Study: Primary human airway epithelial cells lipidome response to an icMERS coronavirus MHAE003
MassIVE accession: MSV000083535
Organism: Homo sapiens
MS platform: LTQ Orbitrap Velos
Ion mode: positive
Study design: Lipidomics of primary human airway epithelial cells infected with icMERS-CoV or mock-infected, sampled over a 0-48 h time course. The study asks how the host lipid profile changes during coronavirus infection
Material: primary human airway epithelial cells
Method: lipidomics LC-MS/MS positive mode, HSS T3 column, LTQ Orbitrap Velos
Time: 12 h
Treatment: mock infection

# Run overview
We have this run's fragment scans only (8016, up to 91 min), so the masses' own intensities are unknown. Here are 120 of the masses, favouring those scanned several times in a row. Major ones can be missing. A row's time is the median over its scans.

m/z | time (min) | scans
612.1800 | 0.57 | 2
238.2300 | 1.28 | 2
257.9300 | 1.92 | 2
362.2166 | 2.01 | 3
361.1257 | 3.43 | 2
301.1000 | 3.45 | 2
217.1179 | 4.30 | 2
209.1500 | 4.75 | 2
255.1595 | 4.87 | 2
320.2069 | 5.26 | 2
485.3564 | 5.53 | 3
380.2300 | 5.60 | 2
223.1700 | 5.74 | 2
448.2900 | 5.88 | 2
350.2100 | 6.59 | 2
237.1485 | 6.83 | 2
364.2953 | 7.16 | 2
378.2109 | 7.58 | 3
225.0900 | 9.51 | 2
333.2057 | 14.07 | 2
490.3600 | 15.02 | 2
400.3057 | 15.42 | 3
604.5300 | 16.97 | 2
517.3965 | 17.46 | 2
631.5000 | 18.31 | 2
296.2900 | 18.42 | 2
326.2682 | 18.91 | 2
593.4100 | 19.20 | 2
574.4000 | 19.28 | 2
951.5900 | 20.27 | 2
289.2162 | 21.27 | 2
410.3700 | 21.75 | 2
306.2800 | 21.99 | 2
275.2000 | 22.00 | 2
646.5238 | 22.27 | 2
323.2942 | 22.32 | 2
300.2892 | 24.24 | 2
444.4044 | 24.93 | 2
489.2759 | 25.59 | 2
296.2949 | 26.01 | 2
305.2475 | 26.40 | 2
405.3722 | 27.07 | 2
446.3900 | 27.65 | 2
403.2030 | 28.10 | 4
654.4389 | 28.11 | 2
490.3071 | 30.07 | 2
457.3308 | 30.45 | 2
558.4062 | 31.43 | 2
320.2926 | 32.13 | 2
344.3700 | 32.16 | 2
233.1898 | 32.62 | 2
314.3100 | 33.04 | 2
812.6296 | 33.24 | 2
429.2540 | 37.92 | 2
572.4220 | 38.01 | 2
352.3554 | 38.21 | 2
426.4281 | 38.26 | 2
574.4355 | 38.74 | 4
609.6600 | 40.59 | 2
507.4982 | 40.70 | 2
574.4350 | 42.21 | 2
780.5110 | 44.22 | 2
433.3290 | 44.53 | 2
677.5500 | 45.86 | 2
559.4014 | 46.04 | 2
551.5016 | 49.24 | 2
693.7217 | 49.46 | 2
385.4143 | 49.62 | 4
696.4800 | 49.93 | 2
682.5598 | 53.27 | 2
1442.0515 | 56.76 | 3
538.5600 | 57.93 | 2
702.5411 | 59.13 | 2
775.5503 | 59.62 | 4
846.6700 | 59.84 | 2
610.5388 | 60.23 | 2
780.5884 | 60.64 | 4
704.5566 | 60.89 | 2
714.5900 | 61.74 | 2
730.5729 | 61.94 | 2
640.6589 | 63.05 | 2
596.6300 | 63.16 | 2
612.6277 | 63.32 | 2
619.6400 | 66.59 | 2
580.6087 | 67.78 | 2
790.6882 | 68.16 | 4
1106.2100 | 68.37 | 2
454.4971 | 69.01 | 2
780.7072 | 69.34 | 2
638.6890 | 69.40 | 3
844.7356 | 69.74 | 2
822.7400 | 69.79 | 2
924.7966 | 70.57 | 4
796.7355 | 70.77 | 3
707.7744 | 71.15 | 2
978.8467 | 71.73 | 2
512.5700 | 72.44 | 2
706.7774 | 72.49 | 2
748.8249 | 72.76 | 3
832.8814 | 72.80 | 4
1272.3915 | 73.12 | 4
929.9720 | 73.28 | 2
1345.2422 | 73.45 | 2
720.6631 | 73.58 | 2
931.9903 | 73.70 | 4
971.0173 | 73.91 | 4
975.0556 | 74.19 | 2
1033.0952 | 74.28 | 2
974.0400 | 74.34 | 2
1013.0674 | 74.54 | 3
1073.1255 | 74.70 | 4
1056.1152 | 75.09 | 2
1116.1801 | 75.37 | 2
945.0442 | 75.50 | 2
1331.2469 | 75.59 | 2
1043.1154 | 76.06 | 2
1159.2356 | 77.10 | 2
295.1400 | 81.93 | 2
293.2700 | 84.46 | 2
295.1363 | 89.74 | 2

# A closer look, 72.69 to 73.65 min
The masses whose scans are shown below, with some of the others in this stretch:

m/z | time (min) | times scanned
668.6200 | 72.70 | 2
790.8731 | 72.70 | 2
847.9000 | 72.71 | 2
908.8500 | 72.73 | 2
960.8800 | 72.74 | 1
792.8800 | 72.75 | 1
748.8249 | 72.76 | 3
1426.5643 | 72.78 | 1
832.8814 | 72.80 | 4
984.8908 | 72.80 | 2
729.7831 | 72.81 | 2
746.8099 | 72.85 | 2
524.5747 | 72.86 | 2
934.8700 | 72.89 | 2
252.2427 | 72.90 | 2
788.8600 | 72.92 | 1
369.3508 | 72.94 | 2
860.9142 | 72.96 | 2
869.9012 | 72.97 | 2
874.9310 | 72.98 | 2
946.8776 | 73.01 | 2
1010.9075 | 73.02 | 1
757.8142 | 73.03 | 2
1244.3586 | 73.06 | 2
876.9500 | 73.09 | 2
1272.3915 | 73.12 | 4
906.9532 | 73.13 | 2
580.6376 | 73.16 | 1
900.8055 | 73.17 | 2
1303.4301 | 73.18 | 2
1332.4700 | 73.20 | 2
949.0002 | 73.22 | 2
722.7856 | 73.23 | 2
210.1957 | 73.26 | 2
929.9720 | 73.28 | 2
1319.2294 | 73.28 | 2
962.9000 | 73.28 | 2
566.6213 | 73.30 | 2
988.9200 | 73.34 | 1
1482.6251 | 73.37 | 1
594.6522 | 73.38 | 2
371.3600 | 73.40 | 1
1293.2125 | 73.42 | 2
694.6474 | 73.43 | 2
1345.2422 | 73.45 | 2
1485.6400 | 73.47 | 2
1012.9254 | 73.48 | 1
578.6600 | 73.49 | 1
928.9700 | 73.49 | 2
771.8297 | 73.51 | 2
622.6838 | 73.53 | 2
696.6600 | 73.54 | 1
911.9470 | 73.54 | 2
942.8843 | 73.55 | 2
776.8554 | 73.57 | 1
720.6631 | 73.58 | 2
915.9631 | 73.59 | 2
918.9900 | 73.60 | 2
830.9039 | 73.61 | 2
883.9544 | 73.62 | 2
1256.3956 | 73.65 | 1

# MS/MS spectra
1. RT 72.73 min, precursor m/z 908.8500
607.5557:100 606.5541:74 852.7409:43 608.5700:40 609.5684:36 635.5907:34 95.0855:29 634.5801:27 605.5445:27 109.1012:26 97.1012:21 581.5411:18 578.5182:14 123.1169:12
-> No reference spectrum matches. No confident formula. Low-mass fragments fit 123.1169 C9H15+, 109.1012 C8H13+, 97.1012 C7H13+, 95.0855 C7H11+.

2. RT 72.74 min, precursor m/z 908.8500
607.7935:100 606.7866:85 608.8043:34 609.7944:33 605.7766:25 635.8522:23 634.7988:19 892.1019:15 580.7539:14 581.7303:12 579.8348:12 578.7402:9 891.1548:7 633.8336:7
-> Tentative composition C57H112NO6+. What was isolated is the M+2 isotope of that ion.

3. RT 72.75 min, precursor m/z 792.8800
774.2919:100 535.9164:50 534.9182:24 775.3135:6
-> Tentative composition C54H112NO+. What was isolated is the M+2 isotope of that ion.

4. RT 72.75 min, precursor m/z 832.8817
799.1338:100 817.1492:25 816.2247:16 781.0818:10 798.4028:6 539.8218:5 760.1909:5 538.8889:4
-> Tentative composition C56H114NO2+. This scan alone may not settle the call. Much of the strong signal is not assigned to this ion.

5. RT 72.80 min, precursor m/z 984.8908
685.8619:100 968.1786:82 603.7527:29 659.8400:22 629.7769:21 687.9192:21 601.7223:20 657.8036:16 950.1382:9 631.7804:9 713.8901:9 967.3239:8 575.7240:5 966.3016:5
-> Tentative composition C63H118NO6+.

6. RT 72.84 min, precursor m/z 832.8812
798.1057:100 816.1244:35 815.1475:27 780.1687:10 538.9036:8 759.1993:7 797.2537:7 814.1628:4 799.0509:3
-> Tentative composition C56H114NO2+. This scan alone may not settle the call. Much of the strong signal is not assigned to this ion.

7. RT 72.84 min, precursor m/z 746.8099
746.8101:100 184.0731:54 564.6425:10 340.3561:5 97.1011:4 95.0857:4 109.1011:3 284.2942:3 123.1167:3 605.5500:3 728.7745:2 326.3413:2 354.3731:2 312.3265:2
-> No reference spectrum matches. No confident formula. Low-mass fragments fit 123.1167 C9H15+, 109.1011 C8H13+, 97.1011 C7H13+, 95.0857 C7H11+.

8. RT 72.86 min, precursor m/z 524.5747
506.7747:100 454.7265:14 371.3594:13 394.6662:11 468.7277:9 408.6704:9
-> Tentative composition C35H74NO+.

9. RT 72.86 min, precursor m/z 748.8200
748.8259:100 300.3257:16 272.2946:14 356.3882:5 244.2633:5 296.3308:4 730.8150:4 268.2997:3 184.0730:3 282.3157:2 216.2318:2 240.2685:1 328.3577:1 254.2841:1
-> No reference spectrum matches. Tentative formulas, best first: C51H106NO+, score 0.51. If C51H106NO+: fragment formulas: 730.8150 C51H104N+, 356.3882 C23H50NO+, 328.3577 C21H46NO+, 300.3257 C19H42NO+, 296.3308 C20H42N+, 282.3157 C19H40N+, 272.2946 C17H38NO+, 268.2997 C18H38N+, 254.2841 C17H36N+, 244.2633 C15H34NO+, 240.2685 C16H34N+, 216.2318 C13H30NO+. Precursor loses H2O to 730.8150.

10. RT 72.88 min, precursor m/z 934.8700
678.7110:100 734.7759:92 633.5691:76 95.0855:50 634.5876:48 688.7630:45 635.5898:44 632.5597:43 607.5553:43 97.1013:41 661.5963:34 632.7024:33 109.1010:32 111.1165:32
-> Tentative composition C59H114NO6+. What was isolated is the M+2 isotope of that ion. (p = 0.72)

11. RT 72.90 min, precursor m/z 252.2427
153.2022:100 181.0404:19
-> Composition C15H30N3+; not identified further. This scan alone may not settle the call. Much of the strong signal is not assigned to this ion.

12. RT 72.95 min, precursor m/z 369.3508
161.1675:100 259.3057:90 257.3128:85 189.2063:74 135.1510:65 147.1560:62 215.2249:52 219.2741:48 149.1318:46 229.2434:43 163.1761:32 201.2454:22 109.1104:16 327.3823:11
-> Composition C27H45+; not identified further. This scan alone may not settle the call. Much of the strong signal is not assigned to this ion.

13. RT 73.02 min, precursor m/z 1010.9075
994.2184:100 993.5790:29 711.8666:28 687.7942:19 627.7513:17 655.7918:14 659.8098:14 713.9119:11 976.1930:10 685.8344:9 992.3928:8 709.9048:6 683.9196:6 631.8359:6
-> Tentative composition C65H120NO6+.

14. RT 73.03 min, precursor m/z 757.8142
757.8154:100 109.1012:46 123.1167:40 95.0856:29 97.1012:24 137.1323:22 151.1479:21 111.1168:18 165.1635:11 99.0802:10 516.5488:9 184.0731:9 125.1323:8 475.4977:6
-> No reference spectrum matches. Tentative formulas, best first: C53H105O+, score 0.47. Low-mass fragments fit 165.1635 C12H21+, 151.1479 C11H19+, 137.1323 C10H17+, 125.1323 C9H17+, 123.1167 C9H15+, 111.1168 C8H15+, 109.1012 C8H13+, 97.1012 C7H13+, 95.0856 C7H11+.

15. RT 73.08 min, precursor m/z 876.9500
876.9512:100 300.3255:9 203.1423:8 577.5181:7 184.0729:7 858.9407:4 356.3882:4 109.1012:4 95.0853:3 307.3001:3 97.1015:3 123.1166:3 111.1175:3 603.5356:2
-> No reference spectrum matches. No confident formula. Precursor loses H2O to 858.9407. Low-mass fragments fit 123.1166 C9H15+, 111.1175 C8H15+, 109.1012 C8H13+, 97.1015 C7H13+, 95.0853 C7H11+.

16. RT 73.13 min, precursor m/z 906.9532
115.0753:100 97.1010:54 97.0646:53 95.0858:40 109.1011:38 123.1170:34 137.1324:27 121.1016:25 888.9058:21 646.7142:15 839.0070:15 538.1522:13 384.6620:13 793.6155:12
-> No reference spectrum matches. No confident formula. Low-mass fragments fit 137.1324 C10H17+, 123.1170 C9H15+, 121.1016 C9H13+, 109.1011 C8H13+, 97.1010 C7H13+, 95.0858 C7H11+.

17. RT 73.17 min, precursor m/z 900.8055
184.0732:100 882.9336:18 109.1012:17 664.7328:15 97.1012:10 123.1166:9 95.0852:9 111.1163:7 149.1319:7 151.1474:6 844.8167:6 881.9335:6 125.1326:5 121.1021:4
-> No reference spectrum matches. No confident formula. Low-mass fragments fit 149.1319 C11H17+, 125.1326 C9H17+, 123.1166 C9H15+, 111.1163 C8H15+, 109.1012 C8H13+, 97.1012 C7H13+, 95.0852 C7H11+.

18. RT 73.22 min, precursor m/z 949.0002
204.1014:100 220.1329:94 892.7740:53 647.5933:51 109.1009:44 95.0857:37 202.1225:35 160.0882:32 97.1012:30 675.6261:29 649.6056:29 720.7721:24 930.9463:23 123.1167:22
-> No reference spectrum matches. No confident formula. Low-mass fragments fit 123.1167 C9H15+, 109.1009 C8H13+, 97.1012 C7H13+, 95.0857 C7H11+.

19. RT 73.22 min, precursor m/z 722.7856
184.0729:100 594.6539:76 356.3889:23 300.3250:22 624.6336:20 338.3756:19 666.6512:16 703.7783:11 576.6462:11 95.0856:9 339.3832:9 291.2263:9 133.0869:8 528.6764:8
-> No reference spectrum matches. No confident formula. Low-mass fragments fit 95.0856 C7H11+.

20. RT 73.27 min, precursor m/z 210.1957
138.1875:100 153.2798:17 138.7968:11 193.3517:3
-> Composition C12H24N3+; not identified further. This scan alone may not settle the call. Much of the strong signal is not assigned to this ion.

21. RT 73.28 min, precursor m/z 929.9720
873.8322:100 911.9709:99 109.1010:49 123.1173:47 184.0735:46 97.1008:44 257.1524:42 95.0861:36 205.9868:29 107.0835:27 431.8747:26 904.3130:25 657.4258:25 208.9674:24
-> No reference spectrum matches. No confident formula. Low-mass fragments fit 123.1173 C9H15+, 109.1010 C8H13+, 97.1008 C7H13+, 95.0861 C7H11+.

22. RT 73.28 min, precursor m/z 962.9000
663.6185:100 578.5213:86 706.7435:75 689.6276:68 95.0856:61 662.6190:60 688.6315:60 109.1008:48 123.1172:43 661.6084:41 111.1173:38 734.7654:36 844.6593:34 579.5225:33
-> Tentative composition C61H118NO6+. What was isolated is the M+2 isotope of that ion. (p = 0.81)

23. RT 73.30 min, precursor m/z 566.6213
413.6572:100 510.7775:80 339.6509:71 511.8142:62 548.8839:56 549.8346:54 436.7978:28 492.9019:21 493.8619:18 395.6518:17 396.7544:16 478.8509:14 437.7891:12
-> Tentative composition C38H80NO+. This scan alone may not settle the call.

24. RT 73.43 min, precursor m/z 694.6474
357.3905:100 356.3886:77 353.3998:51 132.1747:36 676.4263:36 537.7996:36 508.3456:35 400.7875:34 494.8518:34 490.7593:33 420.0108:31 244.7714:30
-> Tentative composition C47H84NO2+. This ion alone may not settle the call.

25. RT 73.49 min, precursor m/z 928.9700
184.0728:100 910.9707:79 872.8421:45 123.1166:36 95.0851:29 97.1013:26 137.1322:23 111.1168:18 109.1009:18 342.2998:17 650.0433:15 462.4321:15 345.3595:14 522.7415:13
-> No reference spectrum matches. No confident formula. Low-mass fragments fit 137.1322 C10H17+, 123.1166 C9H15+, 111.1168 C8H15+, 109.1009 C8H13+, 97.1013 C7H13+, 95.0851 C7H11+.

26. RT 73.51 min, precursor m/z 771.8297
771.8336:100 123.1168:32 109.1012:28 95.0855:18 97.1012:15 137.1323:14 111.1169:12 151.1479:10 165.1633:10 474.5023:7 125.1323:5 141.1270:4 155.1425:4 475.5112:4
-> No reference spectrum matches. No confident formula. Low-mass fragments fit 165.1633 C12H21+, 151.1479 C11H19+, 137.1323 C10H17+, 125.1323 C9H17+, 123.1168 C9H15+, 111.1169 C8H15+, 109.1012 C8H13+, 97.1012 C7H13+, 95.0855 C7H11+.

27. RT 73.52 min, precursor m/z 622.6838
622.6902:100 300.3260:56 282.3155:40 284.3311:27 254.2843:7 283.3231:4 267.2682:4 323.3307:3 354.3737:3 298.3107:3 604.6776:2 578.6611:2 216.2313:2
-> Tentative composition C42H88NO+. (p = 0.57).
Annotated peaks:
- 622.6902 = C42H88NO+ (precursor)
- 604.6776 = C42H86N+ loss of H2O
- 354.3737 = C23H48NO+
- 323.3307 = C22H43O+
- 300.3260 = C19H42NO+
- 298.3107 = C19H40NO+
- 284.3311 = C19H42N+
- 282.3155 = C19H40N+
- 267.2682 = C18H35O+
- 254.2843 = C17H36N+

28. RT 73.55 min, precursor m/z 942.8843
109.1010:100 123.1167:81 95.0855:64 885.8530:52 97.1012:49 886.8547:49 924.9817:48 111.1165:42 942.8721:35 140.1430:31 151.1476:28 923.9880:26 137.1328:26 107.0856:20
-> Tentative composition C61H116NO5+. This scan alone may not settle the call. (p = 0.70).
Annotated peaks:
- 886.8547 = C58H112NO4+ loss of C3H4O
- 885.8530 = C58H111NO4+•
- 151.1476 = C11H19+
- 137.1328 = C10H17+
- 123.1167 = C9H15+
- 111.1165 = C8H15+
- 109.1010 = C8H13+
- 107.0856 = C8H11+
- 97.1012 = C7H13+
- 95.0855 = C7H11+

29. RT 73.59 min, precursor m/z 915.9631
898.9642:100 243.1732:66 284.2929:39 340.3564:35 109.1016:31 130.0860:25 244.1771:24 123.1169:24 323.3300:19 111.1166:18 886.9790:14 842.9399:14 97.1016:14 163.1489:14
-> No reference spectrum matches. No confident formula. Low-mass fragments fit 163.1489 C12H19+, 123.1169 C9H15+, 111.1166 C8H15+, 109.1016 C8H13+, 97.1016 C7H13+.

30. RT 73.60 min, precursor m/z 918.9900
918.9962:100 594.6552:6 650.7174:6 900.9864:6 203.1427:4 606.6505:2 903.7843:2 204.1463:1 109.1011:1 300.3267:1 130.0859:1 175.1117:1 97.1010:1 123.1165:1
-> Tentative composition C62H128NO2+. (p = 0.54).
Annotated peaks:
- 918.9962 = C62H128NO2+ (precursor)
- 900.9864 = C62H126NO+ loss of H2O
- 650.7174 = C44H92NO+
- 606.6505 = C41H84NO+
- 594.6552 = C40H84NO+
- 300.3267 = C19H42NO+
- 123.1165 = C9H15+
- 109.1011 = C8H13+
- 97.1010 = C7H13+

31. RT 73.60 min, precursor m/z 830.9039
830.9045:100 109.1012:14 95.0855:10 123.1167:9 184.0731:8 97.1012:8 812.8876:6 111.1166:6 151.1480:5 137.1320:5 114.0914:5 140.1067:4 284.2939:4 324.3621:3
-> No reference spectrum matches. No confident formula. Low-mass fragments fit 151.1480 C11H19+, 137.1320 C10H17+, 123.1167 C9H15+, 111.1166 C8H15+, 109.1012 C8H13+, 97.1012 C7H13+, 95.0855 C7H11+.

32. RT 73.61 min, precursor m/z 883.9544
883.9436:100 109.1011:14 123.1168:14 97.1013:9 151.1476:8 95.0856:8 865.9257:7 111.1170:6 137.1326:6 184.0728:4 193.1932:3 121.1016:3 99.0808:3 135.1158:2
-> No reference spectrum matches. No confident formula. Low-mass fragments fit 151.1476 C11H19+, 137.1326 C10H17+, 123.1168 C9H15+, 121.1016 C9H13+, 111.1170 C8H15+, 109.1011 C8H13+, 99.0808 C6H11O+, 97.1013 C7H13+, 95.0856 C7H11+.

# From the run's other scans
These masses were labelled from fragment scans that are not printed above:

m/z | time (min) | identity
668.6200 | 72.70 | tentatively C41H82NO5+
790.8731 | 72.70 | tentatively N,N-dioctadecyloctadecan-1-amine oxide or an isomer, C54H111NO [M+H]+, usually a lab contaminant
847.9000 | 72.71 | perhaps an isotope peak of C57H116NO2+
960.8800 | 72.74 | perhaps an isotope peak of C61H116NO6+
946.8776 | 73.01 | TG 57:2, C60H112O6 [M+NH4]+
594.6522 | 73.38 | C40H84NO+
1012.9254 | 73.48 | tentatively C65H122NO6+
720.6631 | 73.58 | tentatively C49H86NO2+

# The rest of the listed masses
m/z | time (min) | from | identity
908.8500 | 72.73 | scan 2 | perhaps an isotope peak of C57H112NO6+
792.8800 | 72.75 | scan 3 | perhaps an isotope peak of C54H112NO+
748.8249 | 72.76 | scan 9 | unlabelled
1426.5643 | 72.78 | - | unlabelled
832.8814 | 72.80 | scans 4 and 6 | tentatively C56H114NO2+ (the spectrum may be mixed)
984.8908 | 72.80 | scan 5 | tentatively C63H118NO6+
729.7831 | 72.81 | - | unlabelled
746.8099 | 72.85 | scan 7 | unlabelled
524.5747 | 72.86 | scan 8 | tentatively C35H74NO+
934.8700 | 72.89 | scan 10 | perhaps an isotope peak of C59H114NO6+
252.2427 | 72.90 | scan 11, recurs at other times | probably C15H30N3+ (the spectrum may be mixed) (perhaps background, or a peak's tail)
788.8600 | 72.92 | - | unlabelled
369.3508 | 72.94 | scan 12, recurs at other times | probably C27H45+ (the spectrum may be mixed) (perhaps background, or a peak's tail)
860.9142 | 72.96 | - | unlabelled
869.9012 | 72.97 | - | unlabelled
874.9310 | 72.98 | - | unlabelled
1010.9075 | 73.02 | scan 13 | tentatively C65H120NO6+
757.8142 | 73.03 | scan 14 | unlabelled
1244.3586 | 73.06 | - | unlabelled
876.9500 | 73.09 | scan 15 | unlabelled
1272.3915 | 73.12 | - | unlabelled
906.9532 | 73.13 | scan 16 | unlabelled
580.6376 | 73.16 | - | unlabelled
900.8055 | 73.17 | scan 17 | unlabelled
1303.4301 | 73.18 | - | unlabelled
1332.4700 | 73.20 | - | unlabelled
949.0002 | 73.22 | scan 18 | unlabelled
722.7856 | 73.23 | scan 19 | unlabelled
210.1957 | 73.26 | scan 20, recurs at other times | probably C12H24N3+ (the spectrum may be mixed) (perhaps background, or a peak's tail)
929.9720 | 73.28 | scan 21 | unlabelled
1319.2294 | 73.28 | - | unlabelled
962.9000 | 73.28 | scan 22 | perhaps an isotope peak of C61H118NO6+
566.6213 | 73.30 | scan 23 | tentatively C38H80NO+
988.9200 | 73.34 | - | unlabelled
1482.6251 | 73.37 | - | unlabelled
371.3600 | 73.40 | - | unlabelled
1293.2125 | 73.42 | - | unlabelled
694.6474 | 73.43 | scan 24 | tentatively C47H84NO2+
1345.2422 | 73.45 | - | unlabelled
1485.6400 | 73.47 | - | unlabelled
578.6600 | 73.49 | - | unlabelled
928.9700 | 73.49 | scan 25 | unlabelled
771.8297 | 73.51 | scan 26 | unlabelled
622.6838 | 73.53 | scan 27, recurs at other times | tentatively C42H88NO+ (perhaps background, or a peak's tail)
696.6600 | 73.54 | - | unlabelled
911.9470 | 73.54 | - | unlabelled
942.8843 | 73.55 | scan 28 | tentatively C61H116NO5+
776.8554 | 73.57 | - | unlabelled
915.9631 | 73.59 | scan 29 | unlabelled
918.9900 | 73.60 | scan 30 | tentatively C62H128NO2+
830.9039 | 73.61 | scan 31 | unlabelled
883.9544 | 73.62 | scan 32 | unlabelled
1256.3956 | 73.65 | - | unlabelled